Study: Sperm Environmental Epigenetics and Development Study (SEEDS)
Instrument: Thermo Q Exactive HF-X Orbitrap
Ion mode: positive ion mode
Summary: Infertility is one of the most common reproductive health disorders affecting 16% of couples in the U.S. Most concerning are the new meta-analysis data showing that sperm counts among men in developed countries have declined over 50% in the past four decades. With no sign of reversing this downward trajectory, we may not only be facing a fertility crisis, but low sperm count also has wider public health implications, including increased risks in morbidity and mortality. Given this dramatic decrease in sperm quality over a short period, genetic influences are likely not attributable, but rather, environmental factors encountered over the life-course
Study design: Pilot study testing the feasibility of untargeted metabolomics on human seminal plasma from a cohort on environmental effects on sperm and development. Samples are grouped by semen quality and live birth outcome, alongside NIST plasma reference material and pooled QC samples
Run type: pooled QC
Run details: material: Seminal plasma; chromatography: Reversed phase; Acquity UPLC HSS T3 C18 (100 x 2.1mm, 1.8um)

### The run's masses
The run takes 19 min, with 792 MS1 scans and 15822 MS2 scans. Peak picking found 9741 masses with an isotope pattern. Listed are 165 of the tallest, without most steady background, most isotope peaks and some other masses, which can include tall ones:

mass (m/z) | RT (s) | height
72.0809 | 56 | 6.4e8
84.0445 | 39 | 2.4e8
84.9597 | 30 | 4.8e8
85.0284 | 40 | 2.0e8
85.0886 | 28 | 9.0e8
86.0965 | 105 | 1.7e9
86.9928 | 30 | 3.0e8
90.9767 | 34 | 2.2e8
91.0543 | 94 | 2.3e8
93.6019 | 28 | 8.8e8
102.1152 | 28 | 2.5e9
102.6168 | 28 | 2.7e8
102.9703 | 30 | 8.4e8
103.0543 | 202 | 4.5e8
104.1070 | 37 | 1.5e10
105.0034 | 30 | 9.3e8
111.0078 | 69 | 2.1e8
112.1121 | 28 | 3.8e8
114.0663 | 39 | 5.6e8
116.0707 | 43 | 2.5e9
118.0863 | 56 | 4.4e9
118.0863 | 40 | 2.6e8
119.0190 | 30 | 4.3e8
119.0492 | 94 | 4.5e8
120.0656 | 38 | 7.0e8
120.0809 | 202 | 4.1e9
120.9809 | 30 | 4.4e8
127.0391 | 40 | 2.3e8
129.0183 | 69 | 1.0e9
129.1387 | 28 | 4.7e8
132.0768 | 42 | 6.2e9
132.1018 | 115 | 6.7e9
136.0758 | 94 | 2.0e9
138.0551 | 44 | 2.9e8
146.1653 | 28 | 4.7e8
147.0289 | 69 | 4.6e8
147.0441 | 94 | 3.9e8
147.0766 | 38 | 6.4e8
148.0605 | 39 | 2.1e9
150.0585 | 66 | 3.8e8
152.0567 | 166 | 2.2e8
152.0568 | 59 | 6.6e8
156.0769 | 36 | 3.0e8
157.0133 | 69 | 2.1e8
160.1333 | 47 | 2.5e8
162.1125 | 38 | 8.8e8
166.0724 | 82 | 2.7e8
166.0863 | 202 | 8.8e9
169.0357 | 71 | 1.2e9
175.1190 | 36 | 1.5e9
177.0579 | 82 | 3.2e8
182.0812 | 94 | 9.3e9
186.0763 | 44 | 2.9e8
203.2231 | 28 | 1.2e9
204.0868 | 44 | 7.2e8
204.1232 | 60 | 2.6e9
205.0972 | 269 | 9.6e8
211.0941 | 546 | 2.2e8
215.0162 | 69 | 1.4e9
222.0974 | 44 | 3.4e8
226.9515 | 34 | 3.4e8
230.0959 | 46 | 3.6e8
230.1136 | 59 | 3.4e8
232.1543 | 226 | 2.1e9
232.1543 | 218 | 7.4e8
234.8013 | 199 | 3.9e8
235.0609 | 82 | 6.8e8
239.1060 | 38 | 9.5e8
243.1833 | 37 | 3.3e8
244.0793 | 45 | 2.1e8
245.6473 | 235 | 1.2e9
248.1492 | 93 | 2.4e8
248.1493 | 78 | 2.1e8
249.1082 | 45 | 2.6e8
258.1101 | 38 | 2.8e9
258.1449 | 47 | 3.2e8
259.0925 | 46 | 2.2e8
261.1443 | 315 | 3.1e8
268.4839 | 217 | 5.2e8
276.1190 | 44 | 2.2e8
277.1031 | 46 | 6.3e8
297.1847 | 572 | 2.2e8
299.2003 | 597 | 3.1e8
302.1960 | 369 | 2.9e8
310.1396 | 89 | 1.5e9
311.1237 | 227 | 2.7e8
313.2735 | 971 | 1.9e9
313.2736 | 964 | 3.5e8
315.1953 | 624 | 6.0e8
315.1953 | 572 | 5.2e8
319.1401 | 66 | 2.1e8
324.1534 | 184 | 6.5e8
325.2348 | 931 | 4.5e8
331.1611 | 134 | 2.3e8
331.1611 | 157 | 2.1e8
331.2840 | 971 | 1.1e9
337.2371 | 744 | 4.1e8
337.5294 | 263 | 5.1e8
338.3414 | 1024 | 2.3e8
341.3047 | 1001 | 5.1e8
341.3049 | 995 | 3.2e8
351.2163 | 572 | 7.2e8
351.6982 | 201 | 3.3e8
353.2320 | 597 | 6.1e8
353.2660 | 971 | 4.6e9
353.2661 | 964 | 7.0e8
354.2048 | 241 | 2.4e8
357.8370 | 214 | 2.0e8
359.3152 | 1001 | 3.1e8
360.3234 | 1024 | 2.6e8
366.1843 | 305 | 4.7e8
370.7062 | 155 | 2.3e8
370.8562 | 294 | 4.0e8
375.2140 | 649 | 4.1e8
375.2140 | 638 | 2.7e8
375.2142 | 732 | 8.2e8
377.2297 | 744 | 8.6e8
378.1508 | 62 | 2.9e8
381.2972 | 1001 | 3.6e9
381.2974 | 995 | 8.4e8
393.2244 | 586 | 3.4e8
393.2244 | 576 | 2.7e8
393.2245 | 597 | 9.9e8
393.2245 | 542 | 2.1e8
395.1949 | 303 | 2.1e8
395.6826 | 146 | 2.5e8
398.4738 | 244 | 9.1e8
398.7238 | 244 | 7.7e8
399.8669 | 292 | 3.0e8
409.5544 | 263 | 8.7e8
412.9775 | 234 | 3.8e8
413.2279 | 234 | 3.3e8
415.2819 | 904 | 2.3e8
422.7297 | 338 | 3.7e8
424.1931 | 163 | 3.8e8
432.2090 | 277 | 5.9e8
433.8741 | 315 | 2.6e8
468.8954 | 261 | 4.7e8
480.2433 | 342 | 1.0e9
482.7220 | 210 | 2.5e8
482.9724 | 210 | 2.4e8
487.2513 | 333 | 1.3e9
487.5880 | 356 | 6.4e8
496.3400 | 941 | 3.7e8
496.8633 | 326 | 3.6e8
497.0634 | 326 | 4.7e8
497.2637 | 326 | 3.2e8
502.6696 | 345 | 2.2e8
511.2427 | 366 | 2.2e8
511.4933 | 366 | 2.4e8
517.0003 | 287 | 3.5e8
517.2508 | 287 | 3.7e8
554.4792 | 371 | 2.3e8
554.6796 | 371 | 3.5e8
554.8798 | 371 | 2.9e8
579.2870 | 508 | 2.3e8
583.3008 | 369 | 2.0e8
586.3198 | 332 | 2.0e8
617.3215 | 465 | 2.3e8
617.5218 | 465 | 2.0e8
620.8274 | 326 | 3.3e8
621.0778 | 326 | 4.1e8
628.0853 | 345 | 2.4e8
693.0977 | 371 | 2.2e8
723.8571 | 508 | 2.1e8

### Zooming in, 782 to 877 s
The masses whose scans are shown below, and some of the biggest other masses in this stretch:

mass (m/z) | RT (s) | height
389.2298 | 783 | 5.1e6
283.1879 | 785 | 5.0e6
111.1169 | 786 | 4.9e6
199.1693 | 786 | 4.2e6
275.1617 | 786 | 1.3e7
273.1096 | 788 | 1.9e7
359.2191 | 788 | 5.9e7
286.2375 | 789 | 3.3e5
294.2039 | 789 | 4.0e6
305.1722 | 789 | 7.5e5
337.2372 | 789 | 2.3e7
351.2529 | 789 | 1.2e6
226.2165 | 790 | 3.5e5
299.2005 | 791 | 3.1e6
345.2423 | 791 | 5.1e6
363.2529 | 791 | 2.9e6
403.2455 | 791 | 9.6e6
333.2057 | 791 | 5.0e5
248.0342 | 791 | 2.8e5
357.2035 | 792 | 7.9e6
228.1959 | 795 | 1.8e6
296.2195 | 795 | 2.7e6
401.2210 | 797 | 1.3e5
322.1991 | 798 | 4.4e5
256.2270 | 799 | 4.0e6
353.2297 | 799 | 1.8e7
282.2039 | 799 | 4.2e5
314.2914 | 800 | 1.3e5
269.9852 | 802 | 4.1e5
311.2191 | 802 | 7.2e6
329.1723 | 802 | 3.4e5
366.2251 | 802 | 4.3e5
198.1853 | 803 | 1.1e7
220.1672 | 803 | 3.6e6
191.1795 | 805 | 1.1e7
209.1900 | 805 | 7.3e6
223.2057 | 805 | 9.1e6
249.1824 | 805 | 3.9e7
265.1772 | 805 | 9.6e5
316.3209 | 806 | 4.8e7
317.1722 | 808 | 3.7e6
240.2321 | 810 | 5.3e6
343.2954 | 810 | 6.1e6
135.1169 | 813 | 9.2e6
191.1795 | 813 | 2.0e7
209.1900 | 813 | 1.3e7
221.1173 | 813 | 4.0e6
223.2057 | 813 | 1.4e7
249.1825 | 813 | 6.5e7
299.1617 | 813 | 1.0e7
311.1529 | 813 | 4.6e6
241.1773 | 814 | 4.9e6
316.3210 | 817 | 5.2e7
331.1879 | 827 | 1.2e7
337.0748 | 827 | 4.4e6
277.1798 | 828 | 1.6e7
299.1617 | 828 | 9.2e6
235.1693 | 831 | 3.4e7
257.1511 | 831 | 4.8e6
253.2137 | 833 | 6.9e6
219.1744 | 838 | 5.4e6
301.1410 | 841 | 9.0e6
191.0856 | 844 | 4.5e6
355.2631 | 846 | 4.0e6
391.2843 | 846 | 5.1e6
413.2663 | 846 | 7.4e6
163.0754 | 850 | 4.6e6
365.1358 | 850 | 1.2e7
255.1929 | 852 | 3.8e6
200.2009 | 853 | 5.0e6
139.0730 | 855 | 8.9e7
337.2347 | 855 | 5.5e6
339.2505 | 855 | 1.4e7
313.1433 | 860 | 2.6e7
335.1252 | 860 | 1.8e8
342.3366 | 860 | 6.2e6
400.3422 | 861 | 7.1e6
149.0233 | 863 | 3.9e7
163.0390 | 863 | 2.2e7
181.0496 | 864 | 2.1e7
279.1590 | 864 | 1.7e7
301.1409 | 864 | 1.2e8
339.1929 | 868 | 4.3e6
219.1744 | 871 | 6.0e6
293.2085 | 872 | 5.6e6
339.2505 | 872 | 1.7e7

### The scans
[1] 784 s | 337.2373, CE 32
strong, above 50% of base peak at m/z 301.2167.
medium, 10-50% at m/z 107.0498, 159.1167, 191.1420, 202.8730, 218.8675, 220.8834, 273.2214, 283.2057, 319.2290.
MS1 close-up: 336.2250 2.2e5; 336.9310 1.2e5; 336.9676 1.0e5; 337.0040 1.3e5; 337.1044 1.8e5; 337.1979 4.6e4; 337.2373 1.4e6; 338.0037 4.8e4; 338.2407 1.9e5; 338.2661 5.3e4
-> The ion is C20H33O4+. Estimated probability 1.00.
Fragment ions: 107.0498 C7H7O+; 159.1167 C12H15+; 273.2214 C19H29O+ (loss of CH2O2 + H2O); 283.2057 C20H27O+ (loss of 3 H2O); 301.2167 C20H29O2+ (loss of 2 H2O)
Chance of each structure for C20H32O4 [M+H]+: PGB1, CCCCCC(O)C=CC1=C(CCCCCCC(=O)O)C(=O)CC1, p=0.48; other, p=0.52

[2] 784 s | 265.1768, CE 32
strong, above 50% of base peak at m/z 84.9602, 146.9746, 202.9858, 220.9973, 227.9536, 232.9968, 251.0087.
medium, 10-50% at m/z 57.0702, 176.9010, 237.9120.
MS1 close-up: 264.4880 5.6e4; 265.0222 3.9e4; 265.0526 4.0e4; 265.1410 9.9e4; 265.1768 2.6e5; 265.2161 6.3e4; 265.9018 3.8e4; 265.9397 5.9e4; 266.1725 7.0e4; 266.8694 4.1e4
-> Low-mass fragments fit 57.0702 C4H9+. No formula scored well. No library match. The spectrum may be mixed.

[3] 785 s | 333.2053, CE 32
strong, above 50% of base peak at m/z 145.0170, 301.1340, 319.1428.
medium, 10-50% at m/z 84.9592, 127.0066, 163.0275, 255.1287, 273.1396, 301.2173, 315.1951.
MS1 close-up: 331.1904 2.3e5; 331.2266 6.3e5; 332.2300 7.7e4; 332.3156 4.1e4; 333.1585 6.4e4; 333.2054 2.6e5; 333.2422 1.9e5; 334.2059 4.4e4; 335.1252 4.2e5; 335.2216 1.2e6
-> The ion is C20H29O4+. A better scan would help confirm this. Much of the strong signal is not assigned to this ion. The spectrum may be mixed.

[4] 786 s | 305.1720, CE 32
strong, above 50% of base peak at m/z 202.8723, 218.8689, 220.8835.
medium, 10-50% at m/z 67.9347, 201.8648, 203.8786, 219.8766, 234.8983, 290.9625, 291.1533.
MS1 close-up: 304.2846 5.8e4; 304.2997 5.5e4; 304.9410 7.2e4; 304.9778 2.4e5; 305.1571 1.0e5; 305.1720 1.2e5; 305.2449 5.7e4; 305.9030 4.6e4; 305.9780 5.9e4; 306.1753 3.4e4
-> No formula scored well. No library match. The spectrum may be mixed.

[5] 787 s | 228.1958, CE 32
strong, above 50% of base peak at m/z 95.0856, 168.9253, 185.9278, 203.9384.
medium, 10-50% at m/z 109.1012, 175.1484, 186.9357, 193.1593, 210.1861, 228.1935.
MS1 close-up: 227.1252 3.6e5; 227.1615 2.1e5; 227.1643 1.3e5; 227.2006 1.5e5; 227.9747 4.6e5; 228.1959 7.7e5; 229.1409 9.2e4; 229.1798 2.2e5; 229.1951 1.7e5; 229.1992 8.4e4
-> The ion is C13H26NO2+. Much of the strong signal is not assigned to this ion.

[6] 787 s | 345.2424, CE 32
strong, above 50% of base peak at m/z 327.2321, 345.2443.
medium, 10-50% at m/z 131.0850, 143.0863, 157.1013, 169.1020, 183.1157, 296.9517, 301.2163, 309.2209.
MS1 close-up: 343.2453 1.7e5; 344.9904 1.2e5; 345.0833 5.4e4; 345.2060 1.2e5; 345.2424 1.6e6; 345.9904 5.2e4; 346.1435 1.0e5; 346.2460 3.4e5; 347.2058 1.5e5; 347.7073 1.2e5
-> Level 3: related to the [M+H-H2O]+ ion of PGB1, CCCCCC(O)C=CC1=C(CCCCCCC(=O)O)C(=O)CC1, with +C2H2 (+26.0157 Da). That gives C22H33O3+. Treat the relationship as a lead only.
Fragment ions: 131.0850 C10H11+; 143.0863 C11H11+; 157.1013 C12H13+; 169.1020 C13H13+; 301.2163 C20H29O2+ (loss of C2H4O); 309.2209 C22H29O+ (loss of 2 H2O); 327.2321 C22H31O2+ (loss of H2O); 345.2443 C22H33O3+ precursor

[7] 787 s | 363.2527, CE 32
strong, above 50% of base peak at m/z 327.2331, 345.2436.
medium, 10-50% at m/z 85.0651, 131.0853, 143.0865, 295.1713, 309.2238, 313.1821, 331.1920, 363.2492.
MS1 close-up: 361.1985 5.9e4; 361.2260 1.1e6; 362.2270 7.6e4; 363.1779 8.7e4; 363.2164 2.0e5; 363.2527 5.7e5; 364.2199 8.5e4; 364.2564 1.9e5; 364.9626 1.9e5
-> The ion is C22H35O4+. Estimated probability 1.00.
Fragment ions: 85.0651 C5H9O+; 131.0853 C10H11+; 143.0865 C11H11+; 327.2331 C22H31O2+ (loss of 2 H2O); 345.2436 C22H33O3+ (loss of H2O); 363.2492 C22H35O4+ precursor

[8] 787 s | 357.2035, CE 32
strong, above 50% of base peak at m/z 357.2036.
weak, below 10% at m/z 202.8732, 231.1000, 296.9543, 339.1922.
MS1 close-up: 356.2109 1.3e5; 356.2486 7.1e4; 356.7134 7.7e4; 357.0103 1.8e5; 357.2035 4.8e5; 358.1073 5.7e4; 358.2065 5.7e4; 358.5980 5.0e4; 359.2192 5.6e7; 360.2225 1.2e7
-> Tentative composition C20H30NaO4+. A better scan would help confirm this. Estimated probability 0.76.
Fragment ions: 231.1000 C12H16NaO3+; 339.1922 C20H28NaO3+ (loss of H2O); 357.2036 C20H30NaO4+ precursor

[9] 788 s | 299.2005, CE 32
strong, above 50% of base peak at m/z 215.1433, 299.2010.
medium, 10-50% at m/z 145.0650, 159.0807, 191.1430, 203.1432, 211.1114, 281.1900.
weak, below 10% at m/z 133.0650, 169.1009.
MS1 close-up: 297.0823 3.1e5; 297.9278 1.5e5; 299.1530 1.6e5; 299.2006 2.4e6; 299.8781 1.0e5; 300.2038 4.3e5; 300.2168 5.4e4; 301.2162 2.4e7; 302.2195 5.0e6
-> The ion is C20H27O2+. Estimated probability 1.00.
Fragment ions: 133.0650 C9H9O+; 145.0650 C10H9O+; 159.0807 C11H11O+; 169.1009 C13H13+; 191.1430 C13H19O+; 203.1432 C14H19O+ (loss of C6H8O); 211.1114 C15H15O+ (loss of C5H12O); 215.1433 C15H19O+ (loss of C5H8O); 281.1900 C20H25O+ (loss of H2O); 299.2010 C20H27O2+ precursor

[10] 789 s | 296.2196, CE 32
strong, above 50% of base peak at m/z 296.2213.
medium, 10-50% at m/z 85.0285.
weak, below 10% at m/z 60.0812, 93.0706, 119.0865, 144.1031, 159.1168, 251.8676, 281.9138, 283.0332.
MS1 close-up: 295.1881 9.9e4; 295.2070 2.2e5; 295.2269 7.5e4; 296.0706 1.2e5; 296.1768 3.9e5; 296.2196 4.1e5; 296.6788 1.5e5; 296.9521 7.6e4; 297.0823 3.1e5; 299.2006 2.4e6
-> Tentative composition C17H30NO3+. Estimated probability 0.72. The spectrum may be mixed.
Fragment ions: 60.0812 C3H10N+; 85.0285 C4H5O2+; 93.0706 C7H9+; 119.0865 C9H11+; 159.1168 C12H15+; 296.2213 C17H30NO3+ precursor

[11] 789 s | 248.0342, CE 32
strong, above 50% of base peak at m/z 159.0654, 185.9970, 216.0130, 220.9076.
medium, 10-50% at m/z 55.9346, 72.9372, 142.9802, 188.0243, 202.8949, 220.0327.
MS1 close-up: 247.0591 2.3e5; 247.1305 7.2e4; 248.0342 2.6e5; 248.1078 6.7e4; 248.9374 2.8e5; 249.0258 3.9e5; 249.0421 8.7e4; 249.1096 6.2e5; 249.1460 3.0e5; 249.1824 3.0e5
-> Reads as inorganic or metal-containing ion. Estimated probability 0.80.

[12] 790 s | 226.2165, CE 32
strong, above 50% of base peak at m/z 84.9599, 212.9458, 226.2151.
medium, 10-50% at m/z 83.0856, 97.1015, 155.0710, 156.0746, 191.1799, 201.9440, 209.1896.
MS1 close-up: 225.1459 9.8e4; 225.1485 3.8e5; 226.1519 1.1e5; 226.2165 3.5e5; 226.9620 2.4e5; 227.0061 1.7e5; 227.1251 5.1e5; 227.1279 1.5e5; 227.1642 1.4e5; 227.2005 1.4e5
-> Neutral losses: NH3 to 209.1896. Low-mass fragments fit 97.1015 C7H13+, 83.0856 C6H11+. No formula scored well. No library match. The spectrum may be mixed.

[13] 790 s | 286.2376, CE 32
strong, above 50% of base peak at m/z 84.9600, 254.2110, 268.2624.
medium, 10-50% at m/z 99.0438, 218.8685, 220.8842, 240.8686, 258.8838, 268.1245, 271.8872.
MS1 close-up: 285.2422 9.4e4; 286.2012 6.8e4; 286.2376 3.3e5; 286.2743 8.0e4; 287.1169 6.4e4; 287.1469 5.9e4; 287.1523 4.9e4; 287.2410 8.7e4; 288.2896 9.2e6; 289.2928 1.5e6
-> Tentative composition C16H32NO3+. Much of the strong signal is not assigned to this ion.

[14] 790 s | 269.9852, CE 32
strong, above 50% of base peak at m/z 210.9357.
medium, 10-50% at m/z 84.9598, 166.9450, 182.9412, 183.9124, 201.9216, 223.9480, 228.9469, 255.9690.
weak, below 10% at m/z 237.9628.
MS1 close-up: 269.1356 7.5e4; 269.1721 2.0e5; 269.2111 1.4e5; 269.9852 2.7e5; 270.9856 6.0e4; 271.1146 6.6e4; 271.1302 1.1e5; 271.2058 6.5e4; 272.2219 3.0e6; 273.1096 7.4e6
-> Reads as inorganic or metal-containing ion. Estimated probability 0.80.

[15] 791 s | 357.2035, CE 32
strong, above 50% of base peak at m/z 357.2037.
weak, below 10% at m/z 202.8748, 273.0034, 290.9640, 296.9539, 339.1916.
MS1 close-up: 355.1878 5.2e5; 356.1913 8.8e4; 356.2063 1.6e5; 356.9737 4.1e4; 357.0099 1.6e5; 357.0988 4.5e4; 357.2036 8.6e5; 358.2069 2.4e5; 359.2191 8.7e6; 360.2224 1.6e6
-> Tentative composition C20H30NaO4+. A better scan would help confirm this.

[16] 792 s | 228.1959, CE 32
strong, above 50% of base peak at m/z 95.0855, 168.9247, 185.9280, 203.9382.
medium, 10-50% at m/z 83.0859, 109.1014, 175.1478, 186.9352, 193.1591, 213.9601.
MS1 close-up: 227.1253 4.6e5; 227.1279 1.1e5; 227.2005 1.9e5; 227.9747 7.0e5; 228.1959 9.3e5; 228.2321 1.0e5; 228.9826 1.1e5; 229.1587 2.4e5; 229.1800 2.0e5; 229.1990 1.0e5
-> The ion is C13H26NO2+. Much of the strong signal is not assigned to this ion.

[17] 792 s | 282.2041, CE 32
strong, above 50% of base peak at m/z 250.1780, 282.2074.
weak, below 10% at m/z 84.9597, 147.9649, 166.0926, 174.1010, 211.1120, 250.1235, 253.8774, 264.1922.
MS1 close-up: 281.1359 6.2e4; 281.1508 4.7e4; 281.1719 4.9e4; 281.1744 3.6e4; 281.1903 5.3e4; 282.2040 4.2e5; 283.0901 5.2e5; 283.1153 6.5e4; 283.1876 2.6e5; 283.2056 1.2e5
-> Neutral losses: CH4O to 250.1780. Tentative formulas, best first: C14H29NNaO3+ 0.09. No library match.

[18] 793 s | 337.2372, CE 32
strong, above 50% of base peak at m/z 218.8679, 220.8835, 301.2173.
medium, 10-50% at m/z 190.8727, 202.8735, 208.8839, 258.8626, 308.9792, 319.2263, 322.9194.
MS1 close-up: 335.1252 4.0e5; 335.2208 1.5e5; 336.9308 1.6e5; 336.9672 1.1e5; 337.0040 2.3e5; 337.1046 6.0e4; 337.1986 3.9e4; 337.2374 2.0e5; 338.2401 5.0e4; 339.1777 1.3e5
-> Neutral losses: H2O to 319.2263, 2 H2O to 301.2173. No formula scored well. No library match. The spectrum may be mixed.

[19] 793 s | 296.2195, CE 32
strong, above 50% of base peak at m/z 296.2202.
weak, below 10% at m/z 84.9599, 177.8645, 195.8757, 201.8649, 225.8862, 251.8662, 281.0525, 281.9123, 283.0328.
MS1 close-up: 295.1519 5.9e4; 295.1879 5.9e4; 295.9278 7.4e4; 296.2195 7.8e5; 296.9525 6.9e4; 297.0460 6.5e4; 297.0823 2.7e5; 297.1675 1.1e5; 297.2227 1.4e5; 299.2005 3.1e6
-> Reads as inorganic or metal-containing ion. Estimated probability 0.80.

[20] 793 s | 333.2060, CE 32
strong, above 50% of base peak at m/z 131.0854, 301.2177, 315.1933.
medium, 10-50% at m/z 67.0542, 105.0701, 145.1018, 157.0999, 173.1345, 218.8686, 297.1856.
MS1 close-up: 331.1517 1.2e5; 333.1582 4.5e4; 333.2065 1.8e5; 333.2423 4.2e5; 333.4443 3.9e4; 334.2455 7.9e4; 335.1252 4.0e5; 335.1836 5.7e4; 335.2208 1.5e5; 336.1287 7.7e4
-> The ion is C20H29O4+. The spectrum may be mixed.

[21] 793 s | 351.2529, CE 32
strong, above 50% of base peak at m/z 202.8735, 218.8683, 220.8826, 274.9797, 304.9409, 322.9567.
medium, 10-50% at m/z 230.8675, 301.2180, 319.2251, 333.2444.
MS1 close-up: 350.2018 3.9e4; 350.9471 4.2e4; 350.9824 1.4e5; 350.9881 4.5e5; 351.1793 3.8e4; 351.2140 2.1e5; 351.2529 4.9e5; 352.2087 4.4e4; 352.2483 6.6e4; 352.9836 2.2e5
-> The ion is C21H35O4+. A better scan would help confirm this. The spectrum may be mixed.

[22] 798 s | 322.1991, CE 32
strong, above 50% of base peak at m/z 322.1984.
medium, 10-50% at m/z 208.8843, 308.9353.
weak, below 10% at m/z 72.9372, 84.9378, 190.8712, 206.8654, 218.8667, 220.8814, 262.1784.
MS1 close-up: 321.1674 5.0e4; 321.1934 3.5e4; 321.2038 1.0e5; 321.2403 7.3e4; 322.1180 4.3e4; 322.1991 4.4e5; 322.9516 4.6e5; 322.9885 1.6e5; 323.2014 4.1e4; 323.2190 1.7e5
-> Tentative composition C16H29NNaO4+. Another ion of the same compound would help confirm this.

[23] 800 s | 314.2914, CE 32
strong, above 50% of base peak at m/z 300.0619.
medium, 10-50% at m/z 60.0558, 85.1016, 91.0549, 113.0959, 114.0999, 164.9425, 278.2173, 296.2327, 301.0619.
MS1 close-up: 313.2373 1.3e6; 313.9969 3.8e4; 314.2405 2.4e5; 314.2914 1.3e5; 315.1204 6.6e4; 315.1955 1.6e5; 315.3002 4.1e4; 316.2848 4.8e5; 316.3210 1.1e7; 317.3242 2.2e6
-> Low-mass fragments fit 113.0959 C7H13O+, 91.0549 C7H7+, 85.1016 C6H13+. Possible markers: 91.0549 (benzyl or tropylium). No formula scored well. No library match. The spectrum may be mixed.

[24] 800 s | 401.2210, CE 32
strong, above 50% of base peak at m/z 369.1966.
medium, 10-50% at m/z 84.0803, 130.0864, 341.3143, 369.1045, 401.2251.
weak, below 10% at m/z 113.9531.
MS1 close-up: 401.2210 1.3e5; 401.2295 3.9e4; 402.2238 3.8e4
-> Low-mass fragments fit 130.0864 C6H12NO2+, 84.0803 C5H10N+. No formula scored well. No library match.

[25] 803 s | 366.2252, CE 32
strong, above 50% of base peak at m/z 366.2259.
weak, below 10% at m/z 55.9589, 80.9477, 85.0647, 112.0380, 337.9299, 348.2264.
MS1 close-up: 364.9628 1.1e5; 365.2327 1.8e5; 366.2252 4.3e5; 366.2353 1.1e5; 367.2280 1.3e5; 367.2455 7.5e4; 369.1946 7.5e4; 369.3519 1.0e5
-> The ion is C18H33NNaO5+. Another ion of the same compound would help confirm this.

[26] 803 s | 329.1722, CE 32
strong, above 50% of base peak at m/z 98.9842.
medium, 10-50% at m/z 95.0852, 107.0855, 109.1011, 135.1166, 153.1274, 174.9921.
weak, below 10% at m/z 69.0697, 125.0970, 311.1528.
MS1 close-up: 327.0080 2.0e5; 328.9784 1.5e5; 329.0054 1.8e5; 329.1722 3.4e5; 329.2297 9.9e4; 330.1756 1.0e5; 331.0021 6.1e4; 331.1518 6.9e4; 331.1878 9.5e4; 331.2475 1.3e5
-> The ion is C18H26NaO4+. Another ion of the same compound would help confirm this. Estimated probability 0.96.
Fragment ions: 69.0697 C5H9+; 95.0852 C7H11+; 107.0855 C8H11+; 109.1011 C8H13+; 125.0970 C8H13O+; 135.1166 C10H15+; 153.1274 C10H17O+

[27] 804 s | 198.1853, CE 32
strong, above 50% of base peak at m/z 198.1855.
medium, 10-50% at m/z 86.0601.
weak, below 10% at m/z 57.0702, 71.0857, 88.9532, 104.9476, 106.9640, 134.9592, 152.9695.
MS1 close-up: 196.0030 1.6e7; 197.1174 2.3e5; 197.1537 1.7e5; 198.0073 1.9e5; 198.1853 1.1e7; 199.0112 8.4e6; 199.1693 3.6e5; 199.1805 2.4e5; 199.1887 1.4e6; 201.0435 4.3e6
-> Ion C12H24NO+, likely [M+H]+ of C12H23NO; structure open. Estimated probability 0.93.
Fragment ions: 57.0702 C4H9+; 71.0857 C5H11+; 86.0601 C4H8NO+; 198.1855 C12H24NO+ precursor
Chance of each structure for C12H23NO [M+H]+: N-Octyl-2-pyrrolidone, CCCCCCCCN1CCCC1=O, p=0.33; other, p=0.67

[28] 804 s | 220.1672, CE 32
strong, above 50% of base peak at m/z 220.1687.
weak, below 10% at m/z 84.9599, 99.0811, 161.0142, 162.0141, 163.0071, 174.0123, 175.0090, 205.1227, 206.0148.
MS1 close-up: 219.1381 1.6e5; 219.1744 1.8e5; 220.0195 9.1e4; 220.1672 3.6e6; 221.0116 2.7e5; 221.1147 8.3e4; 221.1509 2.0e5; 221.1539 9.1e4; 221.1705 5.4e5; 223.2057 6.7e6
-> Appears at about the same time as scan 27, and together they fit one molecule, C12H23NO, as [M+H]+ there and [M+Na]+ here. The ion is then C12H23NNaO+.

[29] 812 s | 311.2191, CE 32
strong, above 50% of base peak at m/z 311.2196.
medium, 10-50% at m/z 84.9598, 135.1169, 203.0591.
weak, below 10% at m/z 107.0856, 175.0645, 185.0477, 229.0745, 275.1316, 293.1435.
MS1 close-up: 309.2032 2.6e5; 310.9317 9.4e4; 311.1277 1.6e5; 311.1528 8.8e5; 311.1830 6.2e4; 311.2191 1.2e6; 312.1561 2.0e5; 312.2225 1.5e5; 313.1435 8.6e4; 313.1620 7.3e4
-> Low-mass fragments fit 107.0856 C8H11+. No formula scored well. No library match. The spectrum may be mixed.

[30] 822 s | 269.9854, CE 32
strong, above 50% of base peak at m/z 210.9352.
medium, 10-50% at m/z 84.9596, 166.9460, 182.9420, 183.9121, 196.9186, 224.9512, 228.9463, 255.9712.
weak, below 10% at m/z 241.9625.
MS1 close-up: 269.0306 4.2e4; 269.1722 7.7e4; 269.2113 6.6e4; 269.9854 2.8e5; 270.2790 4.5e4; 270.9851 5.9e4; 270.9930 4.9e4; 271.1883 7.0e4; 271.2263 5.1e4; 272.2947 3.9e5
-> Reads as inorganic or metal-containing ion. Estimated probability 0.80.

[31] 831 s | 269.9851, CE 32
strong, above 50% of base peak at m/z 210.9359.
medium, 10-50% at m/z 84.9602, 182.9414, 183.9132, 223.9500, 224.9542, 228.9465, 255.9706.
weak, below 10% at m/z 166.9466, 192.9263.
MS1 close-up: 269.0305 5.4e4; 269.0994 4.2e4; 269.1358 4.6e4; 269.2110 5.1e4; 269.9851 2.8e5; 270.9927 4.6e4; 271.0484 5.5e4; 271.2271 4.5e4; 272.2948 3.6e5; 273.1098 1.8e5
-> Reads as inorganic or metal-containing ion. Estimated probability 0.80.

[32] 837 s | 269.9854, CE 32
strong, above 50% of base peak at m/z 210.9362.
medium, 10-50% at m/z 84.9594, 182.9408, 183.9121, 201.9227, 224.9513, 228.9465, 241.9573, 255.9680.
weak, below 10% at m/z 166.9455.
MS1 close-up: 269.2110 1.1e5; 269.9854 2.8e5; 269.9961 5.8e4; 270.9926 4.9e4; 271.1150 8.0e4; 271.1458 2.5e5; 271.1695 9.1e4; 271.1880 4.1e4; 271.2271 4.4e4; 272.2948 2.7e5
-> Reads as inorganic or metal-containing ion. Estimated probability 0.80.

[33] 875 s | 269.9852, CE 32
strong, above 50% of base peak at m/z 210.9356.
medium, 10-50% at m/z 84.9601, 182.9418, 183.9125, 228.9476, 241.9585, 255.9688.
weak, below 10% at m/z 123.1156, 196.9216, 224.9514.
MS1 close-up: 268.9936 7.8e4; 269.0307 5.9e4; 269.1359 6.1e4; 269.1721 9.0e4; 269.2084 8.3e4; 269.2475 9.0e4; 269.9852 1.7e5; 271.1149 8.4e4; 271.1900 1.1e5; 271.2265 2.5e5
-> Reads as inorganic or metal-containing ion. Estimated probability 0.80.

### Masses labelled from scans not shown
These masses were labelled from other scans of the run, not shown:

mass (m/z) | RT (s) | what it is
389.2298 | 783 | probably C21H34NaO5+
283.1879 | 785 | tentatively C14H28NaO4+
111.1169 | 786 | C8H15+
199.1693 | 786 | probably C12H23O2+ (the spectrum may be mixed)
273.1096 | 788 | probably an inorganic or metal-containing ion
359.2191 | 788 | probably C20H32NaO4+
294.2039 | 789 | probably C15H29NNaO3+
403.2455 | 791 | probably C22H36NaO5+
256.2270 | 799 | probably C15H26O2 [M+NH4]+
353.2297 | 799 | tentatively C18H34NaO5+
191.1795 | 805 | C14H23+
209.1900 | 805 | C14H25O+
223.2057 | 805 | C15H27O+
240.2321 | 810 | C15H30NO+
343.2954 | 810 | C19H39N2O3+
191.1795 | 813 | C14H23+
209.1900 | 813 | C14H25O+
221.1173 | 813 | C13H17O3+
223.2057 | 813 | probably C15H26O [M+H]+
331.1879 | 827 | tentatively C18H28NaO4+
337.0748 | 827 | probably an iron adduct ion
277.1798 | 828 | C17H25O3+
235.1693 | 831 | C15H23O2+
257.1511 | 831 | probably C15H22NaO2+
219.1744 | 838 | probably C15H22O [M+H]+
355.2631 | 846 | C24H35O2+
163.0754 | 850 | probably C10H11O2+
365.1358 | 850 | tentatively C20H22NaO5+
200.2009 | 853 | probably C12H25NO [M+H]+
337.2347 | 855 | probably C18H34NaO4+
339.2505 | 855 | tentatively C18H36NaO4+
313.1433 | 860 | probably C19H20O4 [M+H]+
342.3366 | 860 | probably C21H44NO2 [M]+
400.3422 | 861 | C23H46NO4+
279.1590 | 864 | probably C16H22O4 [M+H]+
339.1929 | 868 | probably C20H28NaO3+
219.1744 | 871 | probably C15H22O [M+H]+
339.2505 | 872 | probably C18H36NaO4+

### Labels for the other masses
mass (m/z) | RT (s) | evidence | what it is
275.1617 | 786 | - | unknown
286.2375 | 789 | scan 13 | tentatively C16H32NO3+ (the spectrum may be mixed)
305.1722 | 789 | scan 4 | unknown
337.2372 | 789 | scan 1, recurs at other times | C20H33O4+ (perhaps background, or a peak's tail)
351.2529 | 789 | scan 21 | probably C21H35O4+ (the spectrum may be mixed)
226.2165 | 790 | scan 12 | unknown
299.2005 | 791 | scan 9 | C20H27O2+
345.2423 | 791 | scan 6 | C22H33O3+
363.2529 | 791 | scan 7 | C22H35O4+
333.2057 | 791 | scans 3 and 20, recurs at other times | probably C20H29O4+ (the spectrum may be mixed) (perhaps background, or a peak's tail)
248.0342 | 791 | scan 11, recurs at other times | probably an inorganic or metal-containing ion (perhaps background, or a peak's tail)
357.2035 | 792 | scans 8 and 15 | tentatively C20H30NaO4+
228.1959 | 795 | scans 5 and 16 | probably C13H26NO2+ (the spectrum may be mixed)
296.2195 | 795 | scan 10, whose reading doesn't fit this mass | unknown
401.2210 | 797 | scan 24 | unknown
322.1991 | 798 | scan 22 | tentatively C16H29NNaO4+
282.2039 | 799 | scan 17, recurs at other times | unknown (perhaps background, or a peak's tail)
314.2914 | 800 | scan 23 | unknown
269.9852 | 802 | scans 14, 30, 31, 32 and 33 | probably an inorganic or metal-containing ion
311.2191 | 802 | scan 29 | unknown
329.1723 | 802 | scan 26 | probably C18H26NaO4+
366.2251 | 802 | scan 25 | probably C18H33NNaO5+
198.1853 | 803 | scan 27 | probably C12H23NO [M+H]+
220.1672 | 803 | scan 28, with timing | probably [M+Na]+ of the molecule that gives 198.1853 (C12H23NO)
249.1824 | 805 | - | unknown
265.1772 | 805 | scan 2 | unknown
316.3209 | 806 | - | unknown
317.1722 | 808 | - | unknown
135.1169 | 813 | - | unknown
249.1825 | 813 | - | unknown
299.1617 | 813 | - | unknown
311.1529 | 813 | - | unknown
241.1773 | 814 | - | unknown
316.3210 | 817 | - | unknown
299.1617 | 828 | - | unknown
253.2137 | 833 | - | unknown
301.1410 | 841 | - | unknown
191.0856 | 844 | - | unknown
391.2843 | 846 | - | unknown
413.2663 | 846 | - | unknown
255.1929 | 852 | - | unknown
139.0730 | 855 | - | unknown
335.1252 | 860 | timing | probably [M+Na]+ of the molecule that gives 313.1433 (C19H20O4)
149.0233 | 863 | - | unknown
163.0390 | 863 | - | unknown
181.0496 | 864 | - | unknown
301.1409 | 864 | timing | probably [M+Na]+ of the molecule that gives 279.1590 (C16H22O4)
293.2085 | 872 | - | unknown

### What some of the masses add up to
- At 803 s, 2 masses probably come from one molecule, C12H23NO: 198.1853 [M+H]+ and 220.1672 [M+Na]+.
- At 860 s, 2 masses probably come from one molecule, C19H20O4: 313.1433 [M+H]+ and 335.1252 [M+Na]+.
- At 864 s, 2 masses probably come from one molecule, C16H22O4: 279.1590 [M+H]+ and 301.1409 [M+Na]+.